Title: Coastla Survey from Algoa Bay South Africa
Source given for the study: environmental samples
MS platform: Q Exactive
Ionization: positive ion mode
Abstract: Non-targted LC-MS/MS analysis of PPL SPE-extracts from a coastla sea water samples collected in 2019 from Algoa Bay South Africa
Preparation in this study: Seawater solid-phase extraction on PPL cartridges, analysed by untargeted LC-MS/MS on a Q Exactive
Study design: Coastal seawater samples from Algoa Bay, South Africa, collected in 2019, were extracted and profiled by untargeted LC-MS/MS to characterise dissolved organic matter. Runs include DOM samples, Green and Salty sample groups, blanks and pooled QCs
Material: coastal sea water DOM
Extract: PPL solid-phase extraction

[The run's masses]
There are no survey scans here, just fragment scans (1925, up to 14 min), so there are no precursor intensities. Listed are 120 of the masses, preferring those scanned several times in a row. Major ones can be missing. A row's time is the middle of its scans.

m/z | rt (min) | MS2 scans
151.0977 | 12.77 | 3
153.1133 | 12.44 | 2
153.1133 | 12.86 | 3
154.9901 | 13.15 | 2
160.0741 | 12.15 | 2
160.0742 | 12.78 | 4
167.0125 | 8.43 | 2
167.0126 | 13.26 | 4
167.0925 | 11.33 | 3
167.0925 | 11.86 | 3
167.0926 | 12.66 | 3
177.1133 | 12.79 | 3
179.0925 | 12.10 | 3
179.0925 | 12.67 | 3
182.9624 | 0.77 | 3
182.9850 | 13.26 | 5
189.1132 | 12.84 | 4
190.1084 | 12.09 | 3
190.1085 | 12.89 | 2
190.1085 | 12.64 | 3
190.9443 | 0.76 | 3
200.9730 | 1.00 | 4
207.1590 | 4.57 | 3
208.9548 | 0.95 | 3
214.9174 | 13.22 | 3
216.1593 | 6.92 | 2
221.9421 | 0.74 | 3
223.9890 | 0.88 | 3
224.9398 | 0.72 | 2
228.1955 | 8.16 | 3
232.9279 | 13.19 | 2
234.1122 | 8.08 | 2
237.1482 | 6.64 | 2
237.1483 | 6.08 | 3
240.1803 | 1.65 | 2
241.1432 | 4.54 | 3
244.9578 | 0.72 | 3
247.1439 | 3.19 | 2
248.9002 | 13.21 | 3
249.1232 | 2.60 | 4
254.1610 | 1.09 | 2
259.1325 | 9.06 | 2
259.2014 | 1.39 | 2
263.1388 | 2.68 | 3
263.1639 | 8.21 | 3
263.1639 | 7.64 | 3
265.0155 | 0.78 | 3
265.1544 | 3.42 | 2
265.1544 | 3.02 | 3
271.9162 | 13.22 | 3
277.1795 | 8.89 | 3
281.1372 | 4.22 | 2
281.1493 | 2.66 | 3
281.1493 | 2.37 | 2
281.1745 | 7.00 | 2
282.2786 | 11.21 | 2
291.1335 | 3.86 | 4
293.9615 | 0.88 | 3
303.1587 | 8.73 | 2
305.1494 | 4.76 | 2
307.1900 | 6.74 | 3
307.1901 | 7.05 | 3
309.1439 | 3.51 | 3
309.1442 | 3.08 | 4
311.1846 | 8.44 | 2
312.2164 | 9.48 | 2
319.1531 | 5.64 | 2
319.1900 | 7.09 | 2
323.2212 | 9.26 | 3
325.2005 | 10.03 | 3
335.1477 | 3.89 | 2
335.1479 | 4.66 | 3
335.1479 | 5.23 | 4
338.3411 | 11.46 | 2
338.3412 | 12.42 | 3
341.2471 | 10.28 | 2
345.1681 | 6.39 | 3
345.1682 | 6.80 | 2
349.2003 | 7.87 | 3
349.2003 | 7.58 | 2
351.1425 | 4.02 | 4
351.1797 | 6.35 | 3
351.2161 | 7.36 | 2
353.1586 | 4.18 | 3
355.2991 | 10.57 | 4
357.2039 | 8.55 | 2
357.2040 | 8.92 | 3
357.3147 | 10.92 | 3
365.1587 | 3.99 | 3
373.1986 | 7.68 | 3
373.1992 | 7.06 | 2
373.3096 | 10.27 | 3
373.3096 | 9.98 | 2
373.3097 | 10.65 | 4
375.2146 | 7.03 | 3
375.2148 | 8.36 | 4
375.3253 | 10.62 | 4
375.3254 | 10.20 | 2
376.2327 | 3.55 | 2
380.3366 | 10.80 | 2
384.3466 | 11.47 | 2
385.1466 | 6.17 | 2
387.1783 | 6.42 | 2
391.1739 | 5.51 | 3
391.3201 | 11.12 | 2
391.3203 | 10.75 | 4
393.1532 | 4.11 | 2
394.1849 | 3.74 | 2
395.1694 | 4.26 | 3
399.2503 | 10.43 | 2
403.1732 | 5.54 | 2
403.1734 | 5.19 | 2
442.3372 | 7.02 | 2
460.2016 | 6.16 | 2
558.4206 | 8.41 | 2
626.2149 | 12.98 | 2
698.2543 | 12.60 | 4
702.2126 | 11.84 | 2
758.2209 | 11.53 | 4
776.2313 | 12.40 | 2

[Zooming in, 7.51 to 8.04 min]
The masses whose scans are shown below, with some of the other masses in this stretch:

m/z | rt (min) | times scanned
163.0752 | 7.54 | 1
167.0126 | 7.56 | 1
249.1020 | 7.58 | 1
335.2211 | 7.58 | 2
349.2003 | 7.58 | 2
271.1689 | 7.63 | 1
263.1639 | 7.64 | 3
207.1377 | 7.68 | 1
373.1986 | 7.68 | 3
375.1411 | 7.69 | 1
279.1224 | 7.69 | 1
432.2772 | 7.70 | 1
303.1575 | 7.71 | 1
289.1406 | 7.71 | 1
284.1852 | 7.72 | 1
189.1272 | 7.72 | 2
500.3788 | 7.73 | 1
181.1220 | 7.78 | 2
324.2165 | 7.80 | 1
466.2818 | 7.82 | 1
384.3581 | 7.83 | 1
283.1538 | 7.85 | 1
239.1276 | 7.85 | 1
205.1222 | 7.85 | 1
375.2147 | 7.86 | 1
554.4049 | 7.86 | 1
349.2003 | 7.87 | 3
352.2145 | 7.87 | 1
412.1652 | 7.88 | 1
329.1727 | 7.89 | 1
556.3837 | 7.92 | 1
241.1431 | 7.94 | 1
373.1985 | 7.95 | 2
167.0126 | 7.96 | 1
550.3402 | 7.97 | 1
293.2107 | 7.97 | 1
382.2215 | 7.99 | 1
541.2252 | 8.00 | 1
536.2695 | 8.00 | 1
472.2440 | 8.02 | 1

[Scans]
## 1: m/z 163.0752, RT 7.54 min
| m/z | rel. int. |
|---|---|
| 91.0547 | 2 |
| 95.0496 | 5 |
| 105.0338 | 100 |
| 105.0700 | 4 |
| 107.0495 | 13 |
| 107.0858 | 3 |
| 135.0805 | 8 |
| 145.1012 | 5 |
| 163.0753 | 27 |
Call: The ion is C10H11O2+.
Peak assignments:
- 95.0496 C6H7O+ (loss of C4H4O)
- 105.0338 C7H5O+ (loss of C3H6O)
- 107.0495 C7H7O+ (loss of C3H4O)
- 163.0753 C10H11O2+ precursor

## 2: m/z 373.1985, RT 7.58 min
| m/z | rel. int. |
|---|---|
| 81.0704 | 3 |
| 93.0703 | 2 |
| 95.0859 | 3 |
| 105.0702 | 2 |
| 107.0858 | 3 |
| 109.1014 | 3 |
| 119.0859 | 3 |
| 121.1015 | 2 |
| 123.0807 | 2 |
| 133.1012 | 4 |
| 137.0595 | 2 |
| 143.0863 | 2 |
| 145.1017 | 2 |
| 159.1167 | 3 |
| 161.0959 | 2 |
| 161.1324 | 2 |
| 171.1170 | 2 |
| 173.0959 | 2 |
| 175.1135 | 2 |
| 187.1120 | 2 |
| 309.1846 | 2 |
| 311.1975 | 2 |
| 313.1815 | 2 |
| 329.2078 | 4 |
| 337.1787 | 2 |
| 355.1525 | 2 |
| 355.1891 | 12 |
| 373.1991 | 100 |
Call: Likely formula C20H30O5 ([M+Na]+, ion C20H30NaO5+).
Peak assignments:
- 81.0704 C6H9+
- 93.0703 C7H9+
- 95.0859 C7H11+
- 105.0702 C8H9+
- 107.0858 C8H11+
- 109.1014 C8H13+
- 119.0859 C9H11+
- 123.0807 C8H11O+
- 137.0595 C8H9O2+
- 143.0863 C11H11+
- 161.0959 C11H13O+
- 161.1324 C12H17+
- 171.1170 C13H15+
- 173.0959 C12H13O+
- 187.1120 C13H15O+
- 355.1891 C20H28NaO4+ (loss of H2O)
- 373.1991 C20H30NaO5+ precursor

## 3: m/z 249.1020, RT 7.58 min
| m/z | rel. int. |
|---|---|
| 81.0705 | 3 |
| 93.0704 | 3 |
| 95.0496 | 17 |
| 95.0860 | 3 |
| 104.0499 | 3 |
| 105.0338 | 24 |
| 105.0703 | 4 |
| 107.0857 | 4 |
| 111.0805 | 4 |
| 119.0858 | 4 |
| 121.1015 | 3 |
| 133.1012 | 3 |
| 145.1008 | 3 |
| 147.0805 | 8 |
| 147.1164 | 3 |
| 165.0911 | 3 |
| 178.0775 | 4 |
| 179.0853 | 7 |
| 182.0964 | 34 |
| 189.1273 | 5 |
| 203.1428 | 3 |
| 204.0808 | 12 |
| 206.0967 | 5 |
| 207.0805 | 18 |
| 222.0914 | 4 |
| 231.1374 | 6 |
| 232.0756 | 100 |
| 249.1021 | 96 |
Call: [M+H]+ of C16H12N2O; a weak lead is 2-cyano-3,3-diphenylprop-2-enamide, N#CC(C(N)=O)=C(c1ccccc1)c1ccccc1 or something close to it.
Candidates for C16H12N2O [M+H]+, with the chance of each:
- 2-cyano-3,3-diphenylprop-2-enamide, N#CC(C(N)=O)=C(c1ccccc1)c1ccccc1 (27%)
- other (73%)
Peak assignments:
- 95.0496 C6H7O+
- 105.0338 C7H5O+
- 179.0853 C14H11+ (loss of C2H2N2O)
- 182.0964 C13H12N+ (loss of C3HNO)
- 204.0808 C15H10N+ (loss of CH3NO)
- 206.0967 C15H12N+ (loss of HNCO)
- 207.0805 C15H11O+ (loss of CH2N2)
- 222.0914 C15H12NO+ (loss of HCN)
- 232.0756 C16H10NO+ (loss of NH3)
- 249.1021 C16H13N2O+ precursor

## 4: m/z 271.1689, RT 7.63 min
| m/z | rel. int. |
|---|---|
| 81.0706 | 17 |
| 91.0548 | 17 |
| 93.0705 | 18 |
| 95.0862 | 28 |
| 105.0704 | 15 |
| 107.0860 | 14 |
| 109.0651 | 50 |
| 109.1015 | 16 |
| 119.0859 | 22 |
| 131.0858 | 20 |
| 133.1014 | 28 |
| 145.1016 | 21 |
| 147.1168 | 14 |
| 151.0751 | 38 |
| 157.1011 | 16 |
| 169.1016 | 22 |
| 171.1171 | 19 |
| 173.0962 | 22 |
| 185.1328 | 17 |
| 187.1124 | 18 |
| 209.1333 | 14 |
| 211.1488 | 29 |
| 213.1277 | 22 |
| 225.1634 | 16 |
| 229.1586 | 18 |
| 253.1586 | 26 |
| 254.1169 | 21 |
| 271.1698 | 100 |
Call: The ion is C18H23O2+.
Peak assignments:
- 81.0706 C6H9+
- 91.0548 C7H7+
- 93.0705 C7H9+
- 95.0862 C7H11+
- 105.0704 C8H9+
- 107.0860 C8H11+
- 109.0651 C7H9O+
- 109.1015 C8H13+
- 119.0859 C9H11+
- 131.0858 C10H11+
- 147.1168 C11H15+
- 151.0751 C9H11O2+
- 157.1011 C12H13+
- 169.1016 C13H13+
- 171.1171 C13H15+
- 173.0962 C12H13O+ (loss of C6H10O)
- 185.1328 C14H17+ (loss of C4H6O2)
- 187.1124 C13H15O+ (loss of C5H8O)
- 209.1333 C16H17+ (loss of C2H6O2)
- 211.1488 C16H19+ (loss of C2H4O2)
- 213.1277 C15H17O+ (loss of C3H6O)
- 225.1634 C17H21+ (loss of CH2O2)
- 229.1586 C16H21O+ (loss of C2H2O)
- 253.1586 C18H21O+ (loss of H2O)
- 271.1698 C18H23O2+ precursor

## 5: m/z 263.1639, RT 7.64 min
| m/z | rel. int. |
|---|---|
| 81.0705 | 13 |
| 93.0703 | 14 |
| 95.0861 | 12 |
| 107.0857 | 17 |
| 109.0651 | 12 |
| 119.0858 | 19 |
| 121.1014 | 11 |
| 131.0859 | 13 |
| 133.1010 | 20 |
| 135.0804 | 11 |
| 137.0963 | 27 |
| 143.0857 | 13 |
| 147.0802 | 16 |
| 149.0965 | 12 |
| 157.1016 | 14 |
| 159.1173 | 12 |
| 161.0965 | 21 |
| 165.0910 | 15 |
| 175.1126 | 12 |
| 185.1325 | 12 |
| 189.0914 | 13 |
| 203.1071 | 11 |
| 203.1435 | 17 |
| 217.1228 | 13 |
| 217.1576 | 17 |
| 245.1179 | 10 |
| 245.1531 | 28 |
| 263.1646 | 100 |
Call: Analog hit: Walleminone | C=C1CC(O)C(O)C(C)C(=O)CC2C1CC2(C)C | [M+H-H2O]+ | delta +27.9949 | +CO. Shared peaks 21, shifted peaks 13. That gives C16H23O3+. The scaffold is a hypothesis.
Peak assignments:
- 81.0705 C6H9+
- 93.0703 C7H9+
- 95.0861 C7H11+
- 107.0857 C8H11+
- 109.0651 C7H9O+
- 119.0858 C9H11+
- 131.0859 C10H11+
- 137.0963 C9H13O+
- 143.0857 C11H11+
- 147.0802 C10H11O+
- 149.0965 C10H13O+
- 157.1016 C12H13+
- 161.0965 C11H13O+
- 165.0910 C10H13O2+ (loss of C6H10O)
- 175.1126 C12H15O+ (loss of C4H8O2)
- 189.0914 C12H13O2+ (loss of C4H10O)
- 203.1071 C13H15O2+ (loss of C3H8O)
- 203.1435 C14H19O+ (loss of C2H4O2)
- 245.1531 C16H21O2+ (loss of H2O)
- 263.1646 C16H23O3+ precursor

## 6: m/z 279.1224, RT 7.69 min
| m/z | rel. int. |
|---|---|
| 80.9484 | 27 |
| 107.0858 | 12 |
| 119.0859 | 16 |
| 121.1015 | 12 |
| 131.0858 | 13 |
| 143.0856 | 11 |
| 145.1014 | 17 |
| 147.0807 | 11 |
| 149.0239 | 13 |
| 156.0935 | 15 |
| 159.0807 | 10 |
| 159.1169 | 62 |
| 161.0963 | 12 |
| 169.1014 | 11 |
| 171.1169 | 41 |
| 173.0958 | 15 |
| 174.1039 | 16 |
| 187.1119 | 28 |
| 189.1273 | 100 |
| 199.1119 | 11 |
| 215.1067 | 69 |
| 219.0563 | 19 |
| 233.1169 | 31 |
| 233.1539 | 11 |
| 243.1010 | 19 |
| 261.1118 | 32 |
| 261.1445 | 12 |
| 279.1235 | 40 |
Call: Level 3: related to the [M+H]+ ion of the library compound, CC1C(=O)OC2C1CCC1(C)C(=O)C(=O)C(O)C(C)C21, with -H2 (-2.0157 Da). (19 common, 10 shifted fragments) Ion C15H19O5+, neutral C15H18O5. The formula is firmer than the structure.
Peak assignments:
- 107.0858 C8H11+
- 119.0859 C9H11+
- 131.0858 C10H11+
- 143.0856 C11H11+
- 147.0807 C10H11O+
- 156.0935 C12H12+•
- 159.0807 C11H11O+
- 161.0963 C11H13O+
- 169.1014 C13H13+
- 171.1169 C13H15+
- 173.0958 C12H13O+
- 174.1039 C12H14O+•
- 187.1119 C13H15O+ (loss of C2H4O4)
- 189.1273 C13H17O+ (loss of C2H2O4)
- 199.1119 C14H15O+ (loss of CH4O4)
- 215.1067 C14H15O2+ (loss of CH2O2 + H2O)
- 233.1169 C14H17O3+ (loss of CH2O2)
- 243.1010 C15H15O3+ (loss of 2 H2O)
- 261.1118 C15H17O4+ (loss of H2O)
- 279.1235 C15H19O5+ precursor

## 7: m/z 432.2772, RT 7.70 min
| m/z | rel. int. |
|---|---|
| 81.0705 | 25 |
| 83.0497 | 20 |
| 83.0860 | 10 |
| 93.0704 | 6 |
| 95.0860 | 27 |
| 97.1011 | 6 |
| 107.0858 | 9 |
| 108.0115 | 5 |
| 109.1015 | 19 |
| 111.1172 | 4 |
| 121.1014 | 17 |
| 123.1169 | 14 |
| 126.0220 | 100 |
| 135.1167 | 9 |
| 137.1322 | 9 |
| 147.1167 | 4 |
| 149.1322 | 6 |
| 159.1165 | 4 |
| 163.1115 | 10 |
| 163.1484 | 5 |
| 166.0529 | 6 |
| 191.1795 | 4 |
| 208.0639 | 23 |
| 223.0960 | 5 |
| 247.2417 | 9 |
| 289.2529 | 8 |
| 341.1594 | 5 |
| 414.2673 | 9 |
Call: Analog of FA 18:2 amide of taurine; mass difference +44.0262, +C2H4O. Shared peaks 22, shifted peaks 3. That gives C22H41NO5S ([M+H]+). The link is tentative.
Peak assignments:
- 81.0705 C6H9+
- 83.0860 C6H11+
- 93.0704 C7H9+
- 95.0860 C7H11+
- 97.1011 C7H13+
- 107.0858 C8H11+
- 108.0115 C2H6NO2S+
- 109.1015 C8H13+
- 123.1169 C9H15+
- 126.0220 C2H8NO3S+
- 135.1167 C10H15+
- 137.1322 C10H17+
- 147.1167 C11H15+
- 149.1322 C11H17+
- 163.1115 C11H15O+
- 163.1484 C12H19+
- 208.0639 C7H14NO4S+
- 289.2529 C20H33O+

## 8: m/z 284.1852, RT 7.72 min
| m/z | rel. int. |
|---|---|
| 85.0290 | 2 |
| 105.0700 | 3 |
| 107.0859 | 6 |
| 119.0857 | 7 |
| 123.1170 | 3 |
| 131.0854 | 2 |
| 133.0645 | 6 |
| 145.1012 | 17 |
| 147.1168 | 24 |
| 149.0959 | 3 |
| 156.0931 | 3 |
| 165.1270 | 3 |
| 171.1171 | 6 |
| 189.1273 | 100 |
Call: Likely formula C15H22O4 ([M+NH4]+, ion C15H26NO4+).
Peak assignments:
- 107.0859 C8H11+
- 119.0857 C9H11+
- 133.0645 C9H9O+
- 147.1168 C11H15+
- 171.1171 C13H15+
- 189.1273 C13H17O+

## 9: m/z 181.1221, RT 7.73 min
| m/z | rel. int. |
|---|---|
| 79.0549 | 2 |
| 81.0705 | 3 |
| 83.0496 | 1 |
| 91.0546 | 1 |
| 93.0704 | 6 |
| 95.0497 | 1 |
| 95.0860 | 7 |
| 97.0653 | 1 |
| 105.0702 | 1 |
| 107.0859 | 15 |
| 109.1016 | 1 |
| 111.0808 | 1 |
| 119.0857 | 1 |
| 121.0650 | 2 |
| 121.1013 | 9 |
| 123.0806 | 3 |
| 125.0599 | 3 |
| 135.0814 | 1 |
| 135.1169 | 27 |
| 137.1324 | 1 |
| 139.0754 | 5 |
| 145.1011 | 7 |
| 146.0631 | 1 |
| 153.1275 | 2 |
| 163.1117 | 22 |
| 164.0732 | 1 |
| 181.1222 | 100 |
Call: [M+H]+, C11H16O2, CC1(C)CCCC2(C)OC(=O)C=C12, Dihydroactinidiolide [level 2]. Class: Benzofurans.
Peak assignments:
- 79.0549 C6H7+
- 81.0705 C6H9+
- 91.0546 C7H7+ (loss of C4H10O2)
- 93.0704 C7H9+ (loss of C4H8O2)
- 95.0860 C7H11+ (loss of C4H6O2)
- 97.0653 C6H9O+ (loss of C5H8O)
- 105.0702 C8H9+ (loss of C3H8O2)
- 107.0859 C8H11+ (loss of C3H6O2)
- 109.1016 C8H13+ (loss of C3H4O2)
- 119.0857 C9H11+ (loss of C2H6O2)
- 121.0650 C8H9O+ (loss of C3H8O)
- 123.0806 C8H11O+ (loss of C3H6O)
- 125.0599 C7H9O2+ (loss of C4H8)
- 135.1169 C10H15+ (loss of CH2O2)
- 137.1324 C10H17+ (loss of CO2)
- 139.0754 C8H11O2+ (loss of C3H6)
- 153.1275 C10H17O+ (loss of CO)
- 163.1117 C11H15O+ (loss of H2O)
- 181.1222 C11H17O2+ precursor

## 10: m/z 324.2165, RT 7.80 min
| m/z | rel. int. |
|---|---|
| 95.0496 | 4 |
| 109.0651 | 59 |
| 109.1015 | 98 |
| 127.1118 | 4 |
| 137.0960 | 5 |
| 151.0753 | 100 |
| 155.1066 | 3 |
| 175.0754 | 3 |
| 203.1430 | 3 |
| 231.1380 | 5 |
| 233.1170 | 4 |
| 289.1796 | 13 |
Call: The ion is C18H30NO4+.
Peak assignments:
- 95.0496 C6H7O+
- 109.0651 C7H9O+
- 109.1015 C8H13+
- 137.0960 C9H13O+
- 151.0753 C9H11O2+
- 231.1380 C15H19O2+
- 289.1796 C18H25O3+ (loss of H2O + NH3)

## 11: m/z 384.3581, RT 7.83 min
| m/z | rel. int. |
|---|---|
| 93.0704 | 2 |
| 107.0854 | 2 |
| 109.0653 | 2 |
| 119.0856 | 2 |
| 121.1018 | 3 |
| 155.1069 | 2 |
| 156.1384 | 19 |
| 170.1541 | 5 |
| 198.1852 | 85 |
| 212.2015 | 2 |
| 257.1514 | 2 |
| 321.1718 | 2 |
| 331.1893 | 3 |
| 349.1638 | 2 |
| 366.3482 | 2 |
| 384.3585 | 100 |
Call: Likely formula C22H45N3O2 ([M+H]+, ion C22H46N3O2+).
Peak assignments:
- 156.1384 C9H18NO+
- 170.1541 C10H20NO+
- 198.1852 C12H24NO+
- 384.3585 C22H46N3O2+ precursor

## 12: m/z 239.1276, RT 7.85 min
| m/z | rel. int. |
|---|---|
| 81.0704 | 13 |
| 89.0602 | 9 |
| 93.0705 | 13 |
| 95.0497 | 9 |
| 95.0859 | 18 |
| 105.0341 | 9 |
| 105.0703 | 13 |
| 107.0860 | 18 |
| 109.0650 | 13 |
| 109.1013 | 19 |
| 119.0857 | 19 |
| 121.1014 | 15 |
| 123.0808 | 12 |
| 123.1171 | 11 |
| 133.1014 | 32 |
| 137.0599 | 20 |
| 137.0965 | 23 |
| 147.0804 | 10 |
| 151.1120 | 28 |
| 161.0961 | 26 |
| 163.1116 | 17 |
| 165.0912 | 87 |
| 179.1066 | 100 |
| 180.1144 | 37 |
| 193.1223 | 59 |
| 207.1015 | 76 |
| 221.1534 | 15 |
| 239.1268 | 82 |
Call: Likely formula C13H18O4 ([M+H]+, ion C13H19O4+).
Peak assignments:
- 81.0704 C6H9+
- 89.0602 C4H9O2+
- 93.0705 C7H9+
- 95.0497 C6H7O+
- 95.0859 C7H11+
- 105.0341 C7H5O+
- 105.0703 C8H9+
- 107.0860 C8H11+
- 109.0650 C7H9O+
- 109.1013 C8H13+
- 119.0857 C9H11+
- 123.0808 C8H11O+
- 123.1171 C9H15+
- 137.0599 C8H9O2+
- 137.0965 C9H13O+
- 147.0804 C10H11O+ (loss of C3H8O3)
- 151.1120 C10H15O+ (loss of C3H4O3)
- 161.0961 C11H13O+ (loss of C2H6O3)
- 163.1116 C11H15O+ (loss of C2H4O3)
- 165.0912 C10H13O2+ (loss of C3H6O2)
- 179.1066 C11H15O2+ (loss of C2H4O2)
- 180.1144 C11H16O2+•
- 193.1223 C12H17O2+ (loss of CH2O2)
- 207.1015 C12H15O3+ (loss of CH4O)
- 239.1268 C13H19O4+ precursor

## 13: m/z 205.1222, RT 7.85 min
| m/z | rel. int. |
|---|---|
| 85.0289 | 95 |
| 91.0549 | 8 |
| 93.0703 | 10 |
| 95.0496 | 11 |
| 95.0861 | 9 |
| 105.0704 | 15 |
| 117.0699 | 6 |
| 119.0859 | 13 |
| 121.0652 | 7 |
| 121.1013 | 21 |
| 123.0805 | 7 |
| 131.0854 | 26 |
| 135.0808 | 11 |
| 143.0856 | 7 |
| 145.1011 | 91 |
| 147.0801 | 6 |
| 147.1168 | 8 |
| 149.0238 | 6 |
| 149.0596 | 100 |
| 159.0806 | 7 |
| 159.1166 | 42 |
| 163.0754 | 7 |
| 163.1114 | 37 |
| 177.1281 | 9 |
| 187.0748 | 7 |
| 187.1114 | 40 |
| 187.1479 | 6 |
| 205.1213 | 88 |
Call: The ion is C13H17O2+.
Peak assignments:
- 85.0289 C4H5O2+
- 91.0549 C7H7+
- 93.0703 C7H9+
- 95.0496 C6H7O+
- 95.0861 C7H11+
- 105.0704 C8H9+
- 117.0699 C9H9+ (loss of C4H8O2)
- 119.0859 C9H11+ (loss of C4H6O2)
- 121.0652 C8H9O+ (loss of C5H8O)
- 123.0805 C8H11O+ (loss of C5H6O)
- 131.0854 C10H11+ (loss of C3H6O2)
- 143.0856 C11H11+ (loss of C2H6O2)
- 147.0801 C10H11O+ (loss of C3H6O)
- 147.1168 C11H15+ (loss of C2H2O2)
- 149.0596 C9H9O2+ (loss of C4H8)
- 159.0806 C11H11O+ (loss of C2H6O)
- 163.0754 C10H11O2+ (loss of C3H6)
- 163.1114 C11H15O+ (loss of C2H2O)
- 177.1281 C12H17O+ (loss of CO)
- 187.1114 C13H15O+ (loss of H2O)
- 205.1213 C13H17O2+ precursor

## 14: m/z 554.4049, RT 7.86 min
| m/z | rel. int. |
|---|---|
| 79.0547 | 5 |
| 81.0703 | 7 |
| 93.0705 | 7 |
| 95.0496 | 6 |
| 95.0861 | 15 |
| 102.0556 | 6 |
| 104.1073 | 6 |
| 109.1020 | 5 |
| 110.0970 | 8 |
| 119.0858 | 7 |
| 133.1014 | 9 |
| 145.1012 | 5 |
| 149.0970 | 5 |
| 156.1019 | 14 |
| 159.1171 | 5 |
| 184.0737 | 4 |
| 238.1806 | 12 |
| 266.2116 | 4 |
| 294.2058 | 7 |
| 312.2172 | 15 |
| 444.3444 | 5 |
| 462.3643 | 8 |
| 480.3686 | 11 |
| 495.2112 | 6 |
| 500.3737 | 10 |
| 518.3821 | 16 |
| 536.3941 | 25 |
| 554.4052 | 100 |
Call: Likely formula C31H55NO7 ([M+H]+, ion C31H56NO7+).
Peak assignments:
- 79.0547 C6H7+
- 81.0703 C6H9+
- 93.0705 C7H9+
- 95.0496 C6H7O+
- 95.0861 C7H11+
- 102.0556 C4H8NO2+
- 104.1073 C5H14NO+
- 109.1020 C8H13+
- 110.0970 C7H12N+
- 119.0858 C9H11+
- 149.0970 C10H13O+
- 156.1019 C8H14NO2+
- 238.1806 C14H24NO2+
- 266.2116 C16H28NO2+
- 312.2172 C17H30NO4+
- 480.3686 C28H50NO5+ (loss of C3H6O2)
- 500.3737 C31H50NO4+ (loss of 3 H2O)
- 536.3941 C31H54NO6+ (loss of H2O)
- 554.4052 C31H56NO7+ precursor

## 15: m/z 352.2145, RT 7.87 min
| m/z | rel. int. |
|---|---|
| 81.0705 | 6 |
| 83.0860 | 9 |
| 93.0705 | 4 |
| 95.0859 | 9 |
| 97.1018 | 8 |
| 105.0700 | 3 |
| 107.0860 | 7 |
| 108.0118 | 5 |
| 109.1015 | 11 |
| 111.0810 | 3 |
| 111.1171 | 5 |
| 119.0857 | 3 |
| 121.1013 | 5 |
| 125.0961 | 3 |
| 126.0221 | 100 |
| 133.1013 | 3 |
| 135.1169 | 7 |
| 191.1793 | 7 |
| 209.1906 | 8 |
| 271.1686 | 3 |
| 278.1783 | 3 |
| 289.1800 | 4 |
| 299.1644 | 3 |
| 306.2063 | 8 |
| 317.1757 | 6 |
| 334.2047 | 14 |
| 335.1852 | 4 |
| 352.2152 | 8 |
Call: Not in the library, but it fragments like FA 14:1 amide of taurine offset by +18.0106 = +H2O. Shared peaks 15, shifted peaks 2. Ion formula C16H34NO5S+. The link is tentative.
Peak assignments:
- 81.0705 C6H9+
- 83.0860 C6H11+
- 93.0705 C7H9+
- 95.0859 C7H11+
- 97.1018 C7H13+
- 107.0860 C8H11+
- 108.0118 C2H6NO2S+
- 109.1015 C8H13+
- 111.0810 C7H11O+
- 125.0961 C8H13O+
- 126.0221 C2H8NO3S+
- 135.1169 C10H15+
- 191.1793 C14H23+
- 209.1906 C14H25O+
- 334.2047 C16H32NO4S+ (loss of H2O)
- 352.2152 C16H34NO5S+ precursor

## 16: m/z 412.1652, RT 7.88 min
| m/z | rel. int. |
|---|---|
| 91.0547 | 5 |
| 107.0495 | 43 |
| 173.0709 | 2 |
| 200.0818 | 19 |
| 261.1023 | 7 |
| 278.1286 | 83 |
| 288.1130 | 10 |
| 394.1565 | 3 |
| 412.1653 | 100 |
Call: [M+H]+, C25H21N3O3, O=C(Cc1ccc(O)cc1)Nc1ncc(-c2ccc(O)cc2)nc1Cc1ccccc1, Coelenteramide [level 2].
Peak assignments:
- 91.0547 C7H7+ benzyl/tropylium
- 107.0495 C7H7O+ hydroxybenzyl
- 200.0818 C11H10N3O+
- 261.1023 C17H13N2O+
- 278.1286 C17H16N3O+
- 288.1130 C18H14N3O+
- 394.1565 C25H20N3O2+ (loss of H2O)
- 412.1653 C25H22N3O3+ precursor

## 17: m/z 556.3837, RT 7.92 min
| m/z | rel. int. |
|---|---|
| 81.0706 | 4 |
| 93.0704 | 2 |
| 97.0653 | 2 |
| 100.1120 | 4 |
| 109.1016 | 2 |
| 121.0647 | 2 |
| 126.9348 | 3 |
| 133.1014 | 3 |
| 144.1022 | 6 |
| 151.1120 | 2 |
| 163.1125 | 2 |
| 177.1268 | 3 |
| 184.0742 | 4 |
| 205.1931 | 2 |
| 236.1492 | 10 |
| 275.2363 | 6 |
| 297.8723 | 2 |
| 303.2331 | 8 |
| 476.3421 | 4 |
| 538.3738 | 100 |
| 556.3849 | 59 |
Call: Best ion formula, uncertain: C30H54NO8+.
Peak assignments:
- 100.1120 C6H14N+
- 144.1022 C7H14NO2+
- 236.1492 C10H22NO5+
- 303.2331 C20H31O2+
- 538.3738 C30H52NO7+ (loss of H2O)
- 556.3849 C30H54NO8+ precursor

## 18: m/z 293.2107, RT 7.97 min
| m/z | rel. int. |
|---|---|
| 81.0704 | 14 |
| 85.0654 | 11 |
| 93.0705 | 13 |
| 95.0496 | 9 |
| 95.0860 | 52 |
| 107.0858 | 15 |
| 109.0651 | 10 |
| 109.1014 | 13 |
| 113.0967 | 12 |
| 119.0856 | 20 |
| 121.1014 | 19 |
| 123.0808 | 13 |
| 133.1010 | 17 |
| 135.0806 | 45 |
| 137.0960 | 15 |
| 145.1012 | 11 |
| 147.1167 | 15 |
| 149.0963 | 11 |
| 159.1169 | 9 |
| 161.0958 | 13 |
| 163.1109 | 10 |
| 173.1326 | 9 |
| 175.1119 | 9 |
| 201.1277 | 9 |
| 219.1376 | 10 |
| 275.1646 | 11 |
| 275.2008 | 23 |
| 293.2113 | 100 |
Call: The ion is C18H29O3+.
Peak assignments:
- 81.0704 C6H9+
- 85.0654 C5H9O+
- 93.0705 C7H9+
- 95.0496 C6H7O+
- 95.0860 C7H11+
- 107.0858 C8H11+
- 109.0651 C7H9O+
- 109.1014 C8H13+
- 113.0967 C7H13O+
- 119.0856 C9H11+
- 123.0808 C8H11O+
- 137.0960 C9H13O+
- 147.1167 C11H15+
- 149.0963 C10H13O+
- 161.0958 C11H13O+
- 173.1326 C13H17+
- 175.1119 C12H15O+
- 219.1376 C14H19O2+ (loss of C4H10O)
- 275.2008 C18H27O2+ (loss of H2O)
- 293.2113 C18H29O3+ precursor

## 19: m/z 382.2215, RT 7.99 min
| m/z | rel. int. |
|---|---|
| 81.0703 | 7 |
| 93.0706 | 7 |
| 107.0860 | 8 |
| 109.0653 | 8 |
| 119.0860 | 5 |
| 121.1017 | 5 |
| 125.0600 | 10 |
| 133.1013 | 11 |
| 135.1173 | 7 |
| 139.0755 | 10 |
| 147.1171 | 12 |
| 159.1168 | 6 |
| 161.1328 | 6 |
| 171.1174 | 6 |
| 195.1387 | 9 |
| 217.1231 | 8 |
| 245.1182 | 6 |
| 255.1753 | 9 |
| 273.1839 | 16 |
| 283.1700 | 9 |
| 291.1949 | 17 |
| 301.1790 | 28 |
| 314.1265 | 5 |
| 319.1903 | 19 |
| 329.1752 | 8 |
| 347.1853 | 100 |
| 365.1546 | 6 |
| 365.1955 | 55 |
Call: Likely formula C20H28O6 ([M+NH4]+, ion C20H32NO6+).
Peak assignments:
- 81.0703 C6H9+
- 93.0706 C7H9+
- 107.0860 C8H11+
- 109.0653 C7H9O+
- 119.0860 C9H11+
- 125.0600 C7H9O2+
- 135.1173 C10H15+
- 139.0755 C8H11O2+
- 147.1171 C11H15+
- 161.1328 C12H17+
- 171.1174 C13H15+
- 195.1387 C12H19O2+
- 217.1231 C14H17O2+
- 255.1753 C18H23O+
- 283.1700 C19H23O2+
- 319.1903 C19H27O4+ (loss of CH5NO2)
- 329.1752 C20H25O4+ (loss of 2 H2O + NH3)
- 347.1853 C20H27O5+ (loss of H2O + NH3)
- 365.1955 C20H29O6+ (loss of NH3)

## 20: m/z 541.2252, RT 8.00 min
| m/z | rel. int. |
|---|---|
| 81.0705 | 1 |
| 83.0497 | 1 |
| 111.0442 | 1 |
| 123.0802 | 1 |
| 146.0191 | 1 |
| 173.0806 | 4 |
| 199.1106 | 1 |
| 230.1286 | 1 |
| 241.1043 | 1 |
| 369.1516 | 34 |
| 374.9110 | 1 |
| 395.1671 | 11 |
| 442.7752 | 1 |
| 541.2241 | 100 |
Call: Likely formula C24H38O12 ([M+Na]+, ion C24H38NaO12+). Class: Carboxylic acids and derivatives.
Candidates for C24H38O12 [M+Na]+, with the chance of each:
- O=C(O)CCCCC(=O)OCCOC(=O)CCCCCCC(=O)OCCOC(=O)CCCCC(=O)O (in silico) (15%)
- other (85%)
Peak assignments:
- 81.0705 C6H9+
- 173.0806 C8H13O4+
- 369.1516 C16H26NaO8+
- 395.1671 C18H28NaO8+
- 541.2241 C24H38NaO12+ precursor

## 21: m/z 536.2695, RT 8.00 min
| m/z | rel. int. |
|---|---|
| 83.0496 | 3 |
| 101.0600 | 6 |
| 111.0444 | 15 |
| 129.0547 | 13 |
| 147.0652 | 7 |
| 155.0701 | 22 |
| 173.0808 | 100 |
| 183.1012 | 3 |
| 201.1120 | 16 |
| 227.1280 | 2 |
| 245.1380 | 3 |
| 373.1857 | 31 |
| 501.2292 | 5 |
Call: Comes out with scan 20, and together they fit one molecule, C24H38O12, as [M+Na]+ there and [M+NH4]+ here. So this ion is probably C24H42NO12+.
Peak assignments:
- 101.0600 C5H9O2+
- 111.0444 C6H7O2+
- 129.0547 C6H9O3+
- 147.0652 C6H11O4+
- 155.0701 C8H11O3+
- 173.0808 C8H13O4+
- 201.1120 C10H17O4+
- 373.1857 C18H29O8+

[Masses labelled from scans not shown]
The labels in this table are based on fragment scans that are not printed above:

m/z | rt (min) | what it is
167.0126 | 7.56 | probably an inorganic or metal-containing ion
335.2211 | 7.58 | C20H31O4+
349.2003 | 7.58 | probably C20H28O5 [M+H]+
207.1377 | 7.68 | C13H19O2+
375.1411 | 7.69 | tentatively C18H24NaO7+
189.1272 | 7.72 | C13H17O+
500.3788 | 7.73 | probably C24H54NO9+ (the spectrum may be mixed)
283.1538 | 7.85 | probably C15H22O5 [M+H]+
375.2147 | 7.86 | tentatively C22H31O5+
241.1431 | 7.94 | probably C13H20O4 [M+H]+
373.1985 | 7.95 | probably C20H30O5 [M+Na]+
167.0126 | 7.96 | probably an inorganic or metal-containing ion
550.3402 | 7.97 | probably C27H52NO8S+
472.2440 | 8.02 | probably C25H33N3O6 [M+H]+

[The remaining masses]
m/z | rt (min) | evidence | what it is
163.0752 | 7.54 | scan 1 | C10H11O2+
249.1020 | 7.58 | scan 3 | tentatively 2-cyano-3,3-diphenylprop-2-enamide or an isomer, C16H12N2O [M+H]+
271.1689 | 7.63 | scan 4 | C18H23O2+
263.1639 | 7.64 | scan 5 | C16H23O3+
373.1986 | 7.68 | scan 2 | probably C20H30O5 [M+Na]+
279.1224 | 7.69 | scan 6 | probably C15H18O5 [M+H]+
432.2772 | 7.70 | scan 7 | probably C22H41NO5S [M+H]+
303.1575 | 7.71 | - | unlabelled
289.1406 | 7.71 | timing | probably [M+Na]+ of the molecule that gives 284.1852 (C15H22O4)
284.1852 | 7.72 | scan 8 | probably C15H22O4 [M+NH4]+
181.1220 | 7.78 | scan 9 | putatively Dihydroactinidiolide, C11H16O2 [M+H]+
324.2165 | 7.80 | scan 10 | C18H30NO4+
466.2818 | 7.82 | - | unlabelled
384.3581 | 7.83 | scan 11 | probably C22H45N3O2 [M+H]+
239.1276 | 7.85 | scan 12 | probably C13H18O4 [M+H]+
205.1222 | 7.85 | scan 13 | C13H17O2+
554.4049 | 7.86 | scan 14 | probably C31H55NO7 [M+H]+
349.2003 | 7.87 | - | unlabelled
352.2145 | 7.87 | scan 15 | C16H34NO5S+
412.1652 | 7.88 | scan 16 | putatively Coelenteramide, C25H21N3O3 [M+H]+
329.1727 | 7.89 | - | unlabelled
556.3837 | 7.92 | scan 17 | tentatively C30H54NO8+
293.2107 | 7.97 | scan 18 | C18H29O3+
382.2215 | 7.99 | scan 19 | probably C20H28O6 [M+NH4]+
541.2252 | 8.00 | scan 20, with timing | probably [M+Na]+ of the molecule that gives 536.2695 (C24H38O12)
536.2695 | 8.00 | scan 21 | probably C24H38O12 [M+NH4]+

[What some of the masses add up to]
- At 7.72 min, 2 masses probably come from one molecule, C15H22O4: 284.1852 [M+NH4]+ and 289.1406 [M+Na]+.
- At 8.00 min, 2 masses probably come from one molecule, C24H38O12: 536.2695 [M+NH4]+ and 541.2252 [M+Na]+.